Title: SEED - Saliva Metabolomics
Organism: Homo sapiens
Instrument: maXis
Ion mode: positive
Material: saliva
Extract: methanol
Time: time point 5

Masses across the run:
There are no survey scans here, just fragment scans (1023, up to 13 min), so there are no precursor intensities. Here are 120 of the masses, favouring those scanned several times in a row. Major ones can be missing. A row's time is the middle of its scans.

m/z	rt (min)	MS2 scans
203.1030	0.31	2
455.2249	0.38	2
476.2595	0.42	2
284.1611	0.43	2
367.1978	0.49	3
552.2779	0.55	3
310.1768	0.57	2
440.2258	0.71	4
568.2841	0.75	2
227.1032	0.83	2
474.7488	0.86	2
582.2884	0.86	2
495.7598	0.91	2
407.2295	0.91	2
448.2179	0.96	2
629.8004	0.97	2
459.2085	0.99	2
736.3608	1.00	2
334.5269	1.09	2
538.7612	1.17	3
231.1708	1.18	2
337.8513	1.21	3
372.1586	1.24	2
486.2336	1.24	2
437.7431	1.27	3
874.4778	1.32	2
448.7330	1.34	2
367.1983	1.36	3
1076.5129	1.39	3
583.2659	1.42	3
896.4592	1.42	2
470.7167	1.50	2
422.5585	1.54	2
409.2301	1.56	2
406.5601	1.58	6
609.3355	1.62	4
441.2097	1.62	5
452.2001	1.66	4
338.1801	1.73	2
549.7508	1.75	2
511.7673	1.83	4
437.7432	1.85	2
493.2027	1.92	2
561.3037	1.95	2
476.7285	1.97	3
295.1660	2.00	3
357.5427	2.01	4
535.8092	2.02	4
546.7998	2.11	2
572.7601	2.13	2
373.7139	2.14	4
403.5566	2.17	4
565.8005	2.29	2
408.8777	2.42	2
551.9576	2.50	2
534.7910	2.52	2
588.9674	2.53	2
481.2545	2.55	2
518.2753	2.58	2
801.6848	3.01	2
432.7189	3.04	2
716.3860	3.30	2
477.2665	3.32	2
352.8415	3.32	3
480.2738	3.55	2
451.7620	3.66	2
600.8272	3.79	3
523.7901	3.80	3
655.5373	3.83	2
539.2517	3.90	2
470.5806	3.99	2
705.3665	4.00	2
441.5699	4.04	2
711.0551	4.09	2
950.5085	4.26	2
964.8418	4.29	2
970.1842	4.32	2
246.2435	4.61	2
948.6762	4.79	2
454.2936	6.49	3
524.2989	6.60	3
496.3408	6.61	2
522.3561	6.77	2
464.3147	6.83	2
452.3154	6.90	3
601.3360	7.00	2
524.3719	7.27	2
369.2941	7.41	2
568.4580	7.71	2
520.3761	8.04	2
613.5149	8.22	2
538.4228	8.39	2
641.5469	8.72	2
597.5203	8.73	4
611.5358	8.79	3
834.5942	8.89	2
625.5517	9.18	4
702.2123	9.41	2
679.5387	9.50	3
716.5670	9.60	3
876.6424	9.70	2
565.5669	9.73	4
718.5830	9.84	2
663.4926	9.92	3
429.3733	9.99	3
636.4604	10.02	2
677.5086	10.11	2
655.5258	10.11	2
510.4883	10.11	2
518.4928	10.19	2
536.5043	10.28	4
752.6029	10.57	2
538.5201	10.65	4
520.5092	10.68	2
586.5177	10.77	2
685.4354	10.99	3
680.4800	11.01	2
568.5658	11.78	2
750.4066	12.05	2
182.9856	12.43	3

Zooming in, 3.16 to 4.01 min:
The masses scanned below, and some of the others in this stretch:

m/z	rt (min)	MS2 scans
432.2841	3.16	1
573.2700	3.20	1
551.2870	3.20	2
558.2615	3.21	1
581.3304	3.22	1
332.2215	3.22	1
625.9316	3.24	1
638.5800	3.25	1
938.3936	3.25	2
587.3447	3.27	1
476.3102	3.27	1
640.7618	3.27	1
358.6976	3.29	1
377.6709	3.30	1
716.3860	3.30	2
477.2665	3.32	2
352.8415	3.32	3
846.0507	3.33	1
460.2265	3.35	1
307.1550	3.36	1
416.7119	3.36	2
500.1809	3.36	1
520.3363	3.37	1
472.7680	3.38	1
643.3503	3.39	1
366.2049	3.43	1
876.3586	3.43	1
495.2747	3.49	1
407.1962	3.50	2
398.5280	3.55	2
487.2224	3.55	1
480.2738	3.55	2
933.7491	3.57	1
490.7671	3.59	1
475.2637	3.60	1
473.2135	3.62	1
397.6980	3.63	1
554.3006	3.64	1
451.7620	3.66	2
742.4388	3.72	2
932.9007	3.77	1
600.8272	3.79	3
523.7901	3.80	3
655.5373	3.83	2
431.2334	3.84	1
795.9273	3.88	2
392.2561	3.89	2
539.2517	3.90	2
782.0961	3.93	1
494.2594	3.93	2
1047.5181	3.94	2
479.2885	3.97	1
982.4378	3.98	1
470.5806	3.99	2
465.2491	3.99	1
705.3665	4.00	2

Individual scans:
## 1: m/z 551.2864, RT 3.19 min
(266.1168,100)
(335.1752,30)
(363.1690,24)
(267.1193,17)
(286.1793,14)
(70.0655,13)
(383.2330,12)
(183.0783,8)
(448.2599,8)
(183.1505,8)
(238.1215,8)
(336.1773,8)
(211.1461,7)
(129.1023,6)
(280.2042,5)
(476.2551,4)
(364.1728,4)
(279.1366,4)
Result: Likely formula C25H38N6O8 ([M+H]+, ion C25H39N6O8+). Estimated probability 0.90. Likely class: Polypeptides.
Fragment ions:
- 383.2330 = C23H31N2O3+
- 363.1690 = C19H25NO6+•
- 129.1023 = C6H13N2O+
- 70.0655 = C4H8N+

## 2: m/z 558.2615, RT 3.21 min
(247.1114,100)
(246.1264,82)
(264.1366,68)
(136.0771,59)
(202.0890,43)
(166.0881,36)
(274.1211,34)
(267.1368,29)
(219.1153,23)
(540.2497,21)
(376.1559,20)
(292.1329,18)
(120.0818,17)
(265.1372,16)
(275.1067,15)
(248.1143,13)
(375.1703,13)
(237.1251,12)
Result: Precursor loses H2O to 540.2497.

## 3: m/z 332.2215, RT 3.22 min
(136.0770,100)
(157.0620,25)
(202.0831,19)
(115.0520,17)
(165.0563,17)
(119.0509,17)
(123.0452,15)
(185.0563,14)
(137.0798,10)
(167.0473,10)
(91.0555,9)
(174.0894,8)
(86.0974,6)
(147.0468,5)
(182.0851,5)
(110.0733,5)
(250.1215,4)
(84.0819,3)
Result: Ion formula probably C20H30NO3+.

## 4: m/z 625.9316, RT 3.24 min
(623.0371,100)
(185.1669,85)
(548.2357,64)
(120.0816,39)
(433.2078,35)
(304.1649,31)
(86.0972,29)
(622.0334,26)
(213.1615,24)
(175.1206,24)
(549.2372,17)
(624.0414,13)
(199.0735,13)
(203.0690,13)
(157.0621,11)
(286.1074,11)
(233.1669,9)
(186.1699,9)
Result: Low-mass fragments fit 120.0816 C8H10N+, 86.0972 C5H12N+. Often a marker: 120.0816 (phenylalanine immonium), 86.0972 (leucine or isoleucine immonium); isomers are possible.

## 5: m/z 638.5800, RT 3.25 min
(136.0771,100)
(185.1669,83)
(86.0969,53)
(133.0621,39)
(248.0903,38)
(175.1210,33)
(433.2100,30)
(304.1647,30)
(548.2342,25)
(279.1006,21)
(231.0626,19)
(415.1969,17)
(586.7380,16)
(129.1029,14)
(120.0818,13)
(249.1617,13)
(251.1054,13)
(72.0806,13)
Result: Low-mass fragments fit 129.1029 C6H13N2O+, 86.0969 C5H12N+, 72.0806 C4H10N+. Often a marker: 86.0969 (leucine or isoleucine immonium); isomers are possible.

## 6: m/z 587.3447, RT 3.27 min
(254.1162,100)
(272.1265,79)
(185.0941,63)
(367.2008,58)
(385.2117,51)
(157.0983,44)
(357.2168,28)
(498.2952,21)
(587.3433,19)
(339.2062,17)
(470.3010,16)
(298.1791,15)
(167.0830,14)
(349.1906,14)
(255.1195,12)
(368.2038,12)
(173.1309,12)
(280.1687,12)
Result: Likely formula C26H46N6O9 ([M+H]+, ion C26H47N6O9+). Estimated probability 0.97. Likely class: Polypeptides.
Fragment ions:
- 587.3433 = C26H47N6O9+ precursor
- 367.2008 = C19H29NO6+•
- 185.0941 = C11H11N3+•

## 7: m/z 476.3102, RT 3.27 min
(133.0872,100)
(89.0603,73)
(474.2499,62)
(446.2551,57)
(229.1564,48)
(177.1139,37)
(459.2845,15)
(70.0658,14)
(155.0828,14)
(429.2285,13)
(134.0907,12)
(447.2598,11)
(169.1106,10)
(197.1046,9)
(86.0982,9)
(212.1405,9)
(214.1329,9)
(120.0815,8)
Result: Precursor loses NH3 to 459.2845. Low-mass fragments fit 120.0815 C8H10N+, 89.0603 C4H9O2+, 70.0658 C4H8N+. Often a marker: 89.0603 (polyethylene glycol unit); isomers are possible.

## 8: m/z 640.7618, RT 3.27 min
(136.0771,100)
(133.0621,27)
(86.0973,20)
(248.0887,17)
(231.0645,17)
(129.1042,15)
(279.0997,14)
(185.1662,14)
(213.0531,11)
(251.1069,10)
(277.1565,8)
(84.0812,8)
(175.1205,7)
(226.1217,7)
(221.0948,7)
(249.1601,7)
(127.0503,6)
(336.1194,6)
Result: Low-mass fragments fit 127.0503 C5H7N2O2+, 84.0812 C5H10N+.

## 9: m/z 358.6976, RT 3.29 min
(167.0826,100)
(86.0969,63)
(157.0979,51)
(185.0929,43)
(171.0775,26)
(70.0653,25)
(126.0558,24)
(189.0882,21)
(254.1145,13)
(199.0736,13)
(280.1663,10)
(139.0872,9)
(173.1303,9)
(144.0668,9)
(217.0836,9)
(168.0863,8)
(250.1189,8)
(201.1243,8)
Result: Low-mass fragments fit 139.0872 C7H11N2O+, 126.0558 C6H8NO2+, 86.0969 C5H12N+, 70.0653 C4H8N+. Often a marker: 86.0969 (leucine or isoleucine immonium), 70.0653 (proline immonium); isomers are possible.

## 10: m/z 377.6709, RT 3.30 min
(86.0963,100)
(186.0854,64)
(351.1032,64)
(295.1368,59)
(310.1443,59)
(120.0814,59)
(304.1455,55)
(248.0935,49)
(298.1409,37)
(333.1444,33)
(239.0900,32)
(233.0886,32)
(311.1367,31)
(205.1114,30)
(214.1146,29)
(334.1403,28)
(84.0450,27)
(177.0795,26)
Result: Low-mass fragments fit 120.0814 C8H10N+, 86.0963 C5H12N+, 84.0450 C4H6NO+. Often a marker: 120.0814 (phenylalanine immonium), 86.0963 (leucine or isoleucine immonium), 84.0450 (glutamate or glutamine fragment); isomers are possible.

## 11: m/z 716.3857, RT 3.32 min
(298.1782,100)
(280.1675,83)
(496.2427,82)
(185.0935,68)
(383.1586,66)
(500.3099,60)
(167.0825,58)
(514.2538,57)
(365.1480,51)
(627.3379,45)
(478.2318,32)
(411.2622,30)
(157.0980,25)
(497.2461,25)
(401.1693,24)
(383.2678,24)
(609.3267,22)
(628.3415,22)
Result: Likely formula C31H53N7O12 ([M+H]+, ion C31H54N7O12+). Estimated probability 0.82.
Fragment ions:
- 609.3267 = C28H45N6O9+
- 514.2538 = C24H38N2O10+•
- 401.1693 = C18H27NO9+•
- 298.1782 = C15H20N7+
- 167.0825 = C8H11N2O2+
- 157.0980 = C7H13N2O2+

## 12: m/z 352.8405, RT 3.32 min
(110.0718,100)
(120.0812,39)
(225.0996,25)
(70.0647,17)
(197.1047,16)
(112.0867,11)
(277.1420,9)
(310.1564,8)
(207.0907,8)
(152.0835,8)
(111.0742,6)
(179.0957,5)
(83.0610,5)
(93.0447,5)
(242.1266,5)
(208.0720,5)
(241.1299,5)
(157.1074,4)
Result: Low-mass fragments fit 120.0812 C8H10N+, 112.0867 C5H10N3+, 93.0447 C5H5N2+, 83.0610 C4H7N2+, 70.0647 C4H8N+. Often a marker: 120.0812 (phenylalanine immonium), 70.0647 (proline immonium); isomers are possible.

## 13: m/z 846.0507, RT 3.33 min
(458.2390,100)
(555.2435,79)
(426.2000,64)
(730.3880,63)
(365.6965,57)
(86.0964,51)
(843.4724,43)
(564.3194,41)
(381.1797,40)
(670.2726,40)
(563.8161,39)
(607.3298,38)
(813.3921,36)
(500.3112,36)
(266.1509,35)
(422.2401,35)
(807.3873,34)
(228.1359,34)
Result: Low-mass fragments fit 86.0964 C5H12N+. Often a marker: 86.0964 (leucine or isoleucine immonium); isomers are possible.

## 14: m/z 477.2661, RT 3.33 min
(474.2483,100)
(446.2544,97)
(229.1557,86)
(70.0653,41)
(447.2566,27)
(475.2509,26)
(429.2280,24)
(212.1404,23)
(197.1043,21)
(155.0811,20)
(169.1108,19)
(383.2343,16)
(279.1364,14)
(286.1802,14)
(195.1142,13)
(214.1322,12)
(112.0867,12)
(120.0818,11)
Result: Low-mass fragments fit 112.0867 C5H10N3+, 70.0653 C4H8N+. Often a marker: 70.0653 (proline immonium); isomers are possible.

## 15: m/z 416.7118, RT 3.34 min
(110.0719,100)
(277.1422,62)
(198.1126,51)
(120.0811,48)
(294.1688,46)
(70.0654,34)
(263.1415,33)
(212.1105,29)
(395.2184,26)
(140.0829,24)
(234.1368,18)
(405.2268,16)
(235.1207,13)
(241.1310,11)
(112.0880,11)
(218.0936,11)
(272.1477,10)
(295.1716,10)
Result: Low-mass fragments fit 120.0811 C8H10N+, 70.0654 C4H8N+. Often a marker: 120.0811 (phenylalanine immonium), 70.0654 (proline immonium); isomers are possible.

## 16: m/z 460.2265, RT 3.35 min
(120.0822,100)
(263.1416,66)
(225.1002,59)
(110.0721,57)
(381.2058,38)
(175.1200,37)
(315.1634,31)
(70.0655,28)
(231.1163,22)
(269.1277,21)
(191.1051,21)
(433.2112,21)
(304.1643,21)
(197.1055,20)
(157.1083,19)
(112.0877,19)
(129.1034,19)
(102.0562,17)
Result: Low-mass fragments fit 157.1083 C6H13N4O+, 70.0655 C4H8N+. Often a marker: 70.0655 (proline immonium); isomers are possible.

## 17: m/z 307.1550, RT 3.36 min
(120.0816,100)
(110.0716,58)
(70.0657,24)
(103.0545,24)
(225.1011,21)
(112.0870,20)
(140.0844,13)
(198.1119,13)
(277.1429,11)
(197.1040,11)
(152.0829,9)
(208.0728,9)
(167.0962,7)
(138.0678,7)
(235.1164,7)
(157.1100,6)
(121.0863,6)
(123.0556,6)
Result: Low-mass fragments fit 123.0556 C6H7N2O+, 120.0816 C8H10N+, 112.0870 C5H10N3+, 110.0716 C5H8N3+, 103.0545 C8H7+, 70.0657 C4H8N+. Often a marker: 120.0816 (phenylalanine immonium), 110.0716 (histidine immonium), 70.0657 (proline immonium); isomers are possible.

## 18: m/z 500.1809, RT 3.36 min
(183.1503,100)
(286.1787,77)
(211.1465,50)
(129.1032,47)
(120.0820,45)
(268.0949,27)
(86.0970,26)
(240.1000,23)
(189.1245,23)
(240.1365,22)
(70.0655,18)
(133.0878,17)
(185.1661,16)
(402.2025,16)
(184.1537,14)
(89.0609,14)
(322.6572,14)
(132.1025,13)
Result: Precursor loses H3PO4 to 402.2025. Low-mass fragments fit 132.1025 C6H14NO2+, 86.0970 C5H12N+, 70.0655 C4H8N+. Often a marker: 86.0970 (leucine or isoleucine immonium), 70.0655 (proline immonium); isomers are possible.

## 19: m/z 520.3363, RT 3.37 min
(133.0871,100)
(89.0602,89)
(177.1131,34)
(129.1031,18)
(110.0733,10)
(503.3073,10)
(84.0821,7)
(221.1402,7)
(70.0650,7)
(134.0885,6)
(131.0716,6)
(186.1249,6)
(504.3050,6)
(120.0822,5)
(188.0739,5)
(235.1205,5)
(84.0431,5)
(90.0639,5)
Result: Ion formula probably C22H50NO12+. This scan alone may not settle the call. Estimated probability 0.74.
Fragment ions:
- 503.3073 = C22H47O12+
- 177.1131 = C8H17O4+
- 89.0602 = C4H9O2+

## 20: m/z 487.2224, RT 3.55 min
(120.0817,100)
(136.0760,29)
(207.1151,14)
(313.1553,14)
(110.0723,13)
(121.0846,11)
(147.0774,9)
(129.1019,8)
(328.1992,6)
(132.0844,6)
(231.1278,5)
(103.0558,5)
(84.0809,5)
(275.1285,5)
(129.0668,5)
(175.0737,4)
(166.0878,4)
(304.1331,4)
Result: Likely formula C24H30N4O7 ([M+H]+, ion C24H31N4O7+). Estimated probability 0.93. Likely class: Polypeptides.
Fragment ions:
- 313.1553 = C18H21N2O3+
- 304.1331 = C20H18NO2+
- 147.0774 = C5H11N2O3+
- 136.0760 = C8H10NO+
- 129.1019 = C6H13N2O+
- 129.0668 = C5H9N2O2+
- 120.0817 = C8H10N+
- 110.0723 = C5H8N3+
- 84.0809 = C5H10N+
Chance of each structure for C24H30N4O7 [M+H]+:
- NC(CO)C(=O)NC(CO)C(=O)NC(Cc1ccccc1)C(=O)NC(Cc1ccccc1)C(=O)O (in silico) 21%
- not listed 79%

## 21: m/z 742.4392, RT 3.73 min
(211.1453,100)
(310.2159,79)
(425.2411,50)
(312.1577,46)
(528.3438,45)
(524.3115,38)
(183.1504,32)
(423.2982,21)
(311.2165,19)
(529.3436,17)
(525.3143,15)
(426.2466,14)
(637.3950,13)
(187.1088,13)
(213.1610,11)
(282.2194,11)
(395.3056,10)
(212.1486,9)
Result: Likely formula C34H59N7O11 ([M+H]+, ion C34H60N7O11+). Estimated probability 0.96.
Fragment ions:
- 637.3950 = C31H53N6O8+
- 528.3438 = C30H46N3O5+
- 425.2411 = C20H33N4O6+
- 423.2982 = C22H39N4O4+
- 395.3056 = C26H39N2O+
- 312.1577 = C15H18N7O+
- 213.1610 = C11H21N2O2+
- 211.1453 = C11H19N2O2+
- 187.1088 = C8H15N2O3+
- 183.1504 = C10H19N2O+

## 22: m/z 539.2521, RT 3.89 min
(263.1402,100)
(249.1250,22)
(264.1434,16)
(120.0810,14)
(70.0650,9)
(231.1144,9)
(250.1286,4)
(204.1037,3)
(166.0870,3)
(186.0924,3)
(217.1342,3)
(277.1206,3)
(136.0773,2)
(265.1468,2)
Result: Composition C28H35N4O7+; not identified further. Estimated probability 0.99.
Fragment ions:
- 263.1402 = C14H19N2O3+
- 120.0810 = C8H10N+
- 70.0650 = C4H8N+

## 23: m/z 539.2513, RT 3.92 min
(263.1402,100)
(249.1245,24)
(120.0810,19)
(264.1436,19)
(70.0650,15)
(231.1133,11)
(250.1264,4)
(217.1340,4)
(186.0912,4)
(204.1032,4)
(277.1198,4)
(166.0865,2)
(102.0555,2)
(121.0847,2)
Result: Composition C28H35N4O7+; not identified further. Estimated probability 1.00.
Fragment ions:
- 263.1402 = C14H19N2O3+
- 249.1245 = C13H17N2O3+
- 231.1133 = C13H15N2O2+
- 217.1340 = C13H17N2O+
- 186.0912 = C12H12NO+
- 120.0810 = C8H10N+
- 70.0650 = C4H8N+

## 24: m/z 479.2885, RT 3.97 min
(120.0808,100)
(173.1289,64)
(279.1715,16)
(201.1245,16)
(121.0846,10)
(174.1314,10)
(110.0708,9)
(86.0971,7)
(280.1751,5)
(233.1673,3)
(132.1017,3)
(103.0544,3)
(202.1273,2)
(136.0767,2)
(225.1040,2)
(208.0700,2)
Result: Likely formula C24H38N4O6 ([M+H]+, ion C24H39N4O6+). Estimated probability 0.99. Likely class: Polypeptides.
Fragment ions:
- 279.1715 = C15H23N2O3+
- 201.1245 = C9H17N2O3+
- 173.1289 = C8H17N2O2+
- 120.0808 = C8H10N+
- 110.0708 = C5H8N3+
- 86.0971 = C5H12N+

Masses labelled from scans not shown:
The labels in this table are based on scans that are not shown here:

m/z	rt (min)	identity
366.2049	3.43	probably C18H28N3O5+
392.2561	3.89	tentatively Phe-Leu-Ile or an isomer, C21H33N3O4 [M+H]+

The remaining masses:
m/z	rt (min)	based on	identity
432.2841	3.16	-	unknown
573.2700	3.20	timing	probably [M+Na]+ of the molecule that gives 551.2870 (C25H38N6O8)
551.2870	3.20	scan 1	probably C25H38N6O8 [M+H]+
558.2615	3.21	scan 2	unknown
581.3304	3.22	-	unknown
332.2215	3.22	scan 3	tentatively C20H30NO3+
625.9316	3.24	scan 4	unknown
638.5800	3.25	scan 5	unknown
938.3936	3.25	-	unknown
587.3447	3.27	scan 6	probably C26H46N6O9 [M+H]+
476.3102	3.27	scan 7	unknown
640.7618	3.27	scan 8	unknown
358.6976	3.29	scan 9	unknown
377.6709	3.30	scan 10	unknown
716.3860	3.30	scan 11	probably C31H53N7O12 [M+H]+
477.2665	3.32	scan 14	unknown
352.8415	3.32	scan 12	unknown
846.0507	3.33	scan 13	unknown
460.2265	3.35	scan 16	unknown
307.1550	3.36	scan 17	unknown
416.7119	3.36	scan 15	unknown
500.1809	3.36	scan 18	unknown
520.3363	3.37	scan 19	tentatively C22H50NO12+
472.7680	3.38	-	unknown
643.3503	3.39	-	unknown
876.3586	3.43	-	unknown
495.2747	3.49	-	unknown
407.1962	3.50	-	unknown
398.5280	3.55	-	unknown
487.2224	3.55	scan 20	probably C24H30N4O7 [M+H]+
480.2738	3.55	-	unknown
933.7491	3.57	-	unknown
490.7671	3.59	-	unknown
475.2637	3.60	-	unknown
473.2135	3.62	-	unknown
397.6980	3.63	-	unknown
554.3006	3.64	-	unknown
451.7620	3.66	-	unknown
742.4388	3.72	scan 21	probably C34H59N7O11 [M+H]+
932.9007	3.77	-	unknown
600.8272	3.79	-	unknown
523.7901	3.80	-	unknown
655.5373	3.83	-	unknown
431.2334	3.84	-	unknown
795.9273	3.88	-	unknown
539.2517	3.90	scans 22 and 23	C28H35N4O7+
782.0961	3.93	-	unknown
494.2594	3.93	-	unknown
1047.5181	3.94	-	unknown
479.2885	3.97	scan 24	probably C24H38N4O6 [M+H]+
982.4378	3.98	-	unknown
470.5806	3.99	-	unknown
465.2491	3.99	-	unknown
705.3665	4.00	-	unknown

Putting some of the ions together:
- At 3.20 min, 2 masses probably come from one molecule, C25H38N6O8: 551.2870 [M+H]+ and 573.2700 [M+Na]+.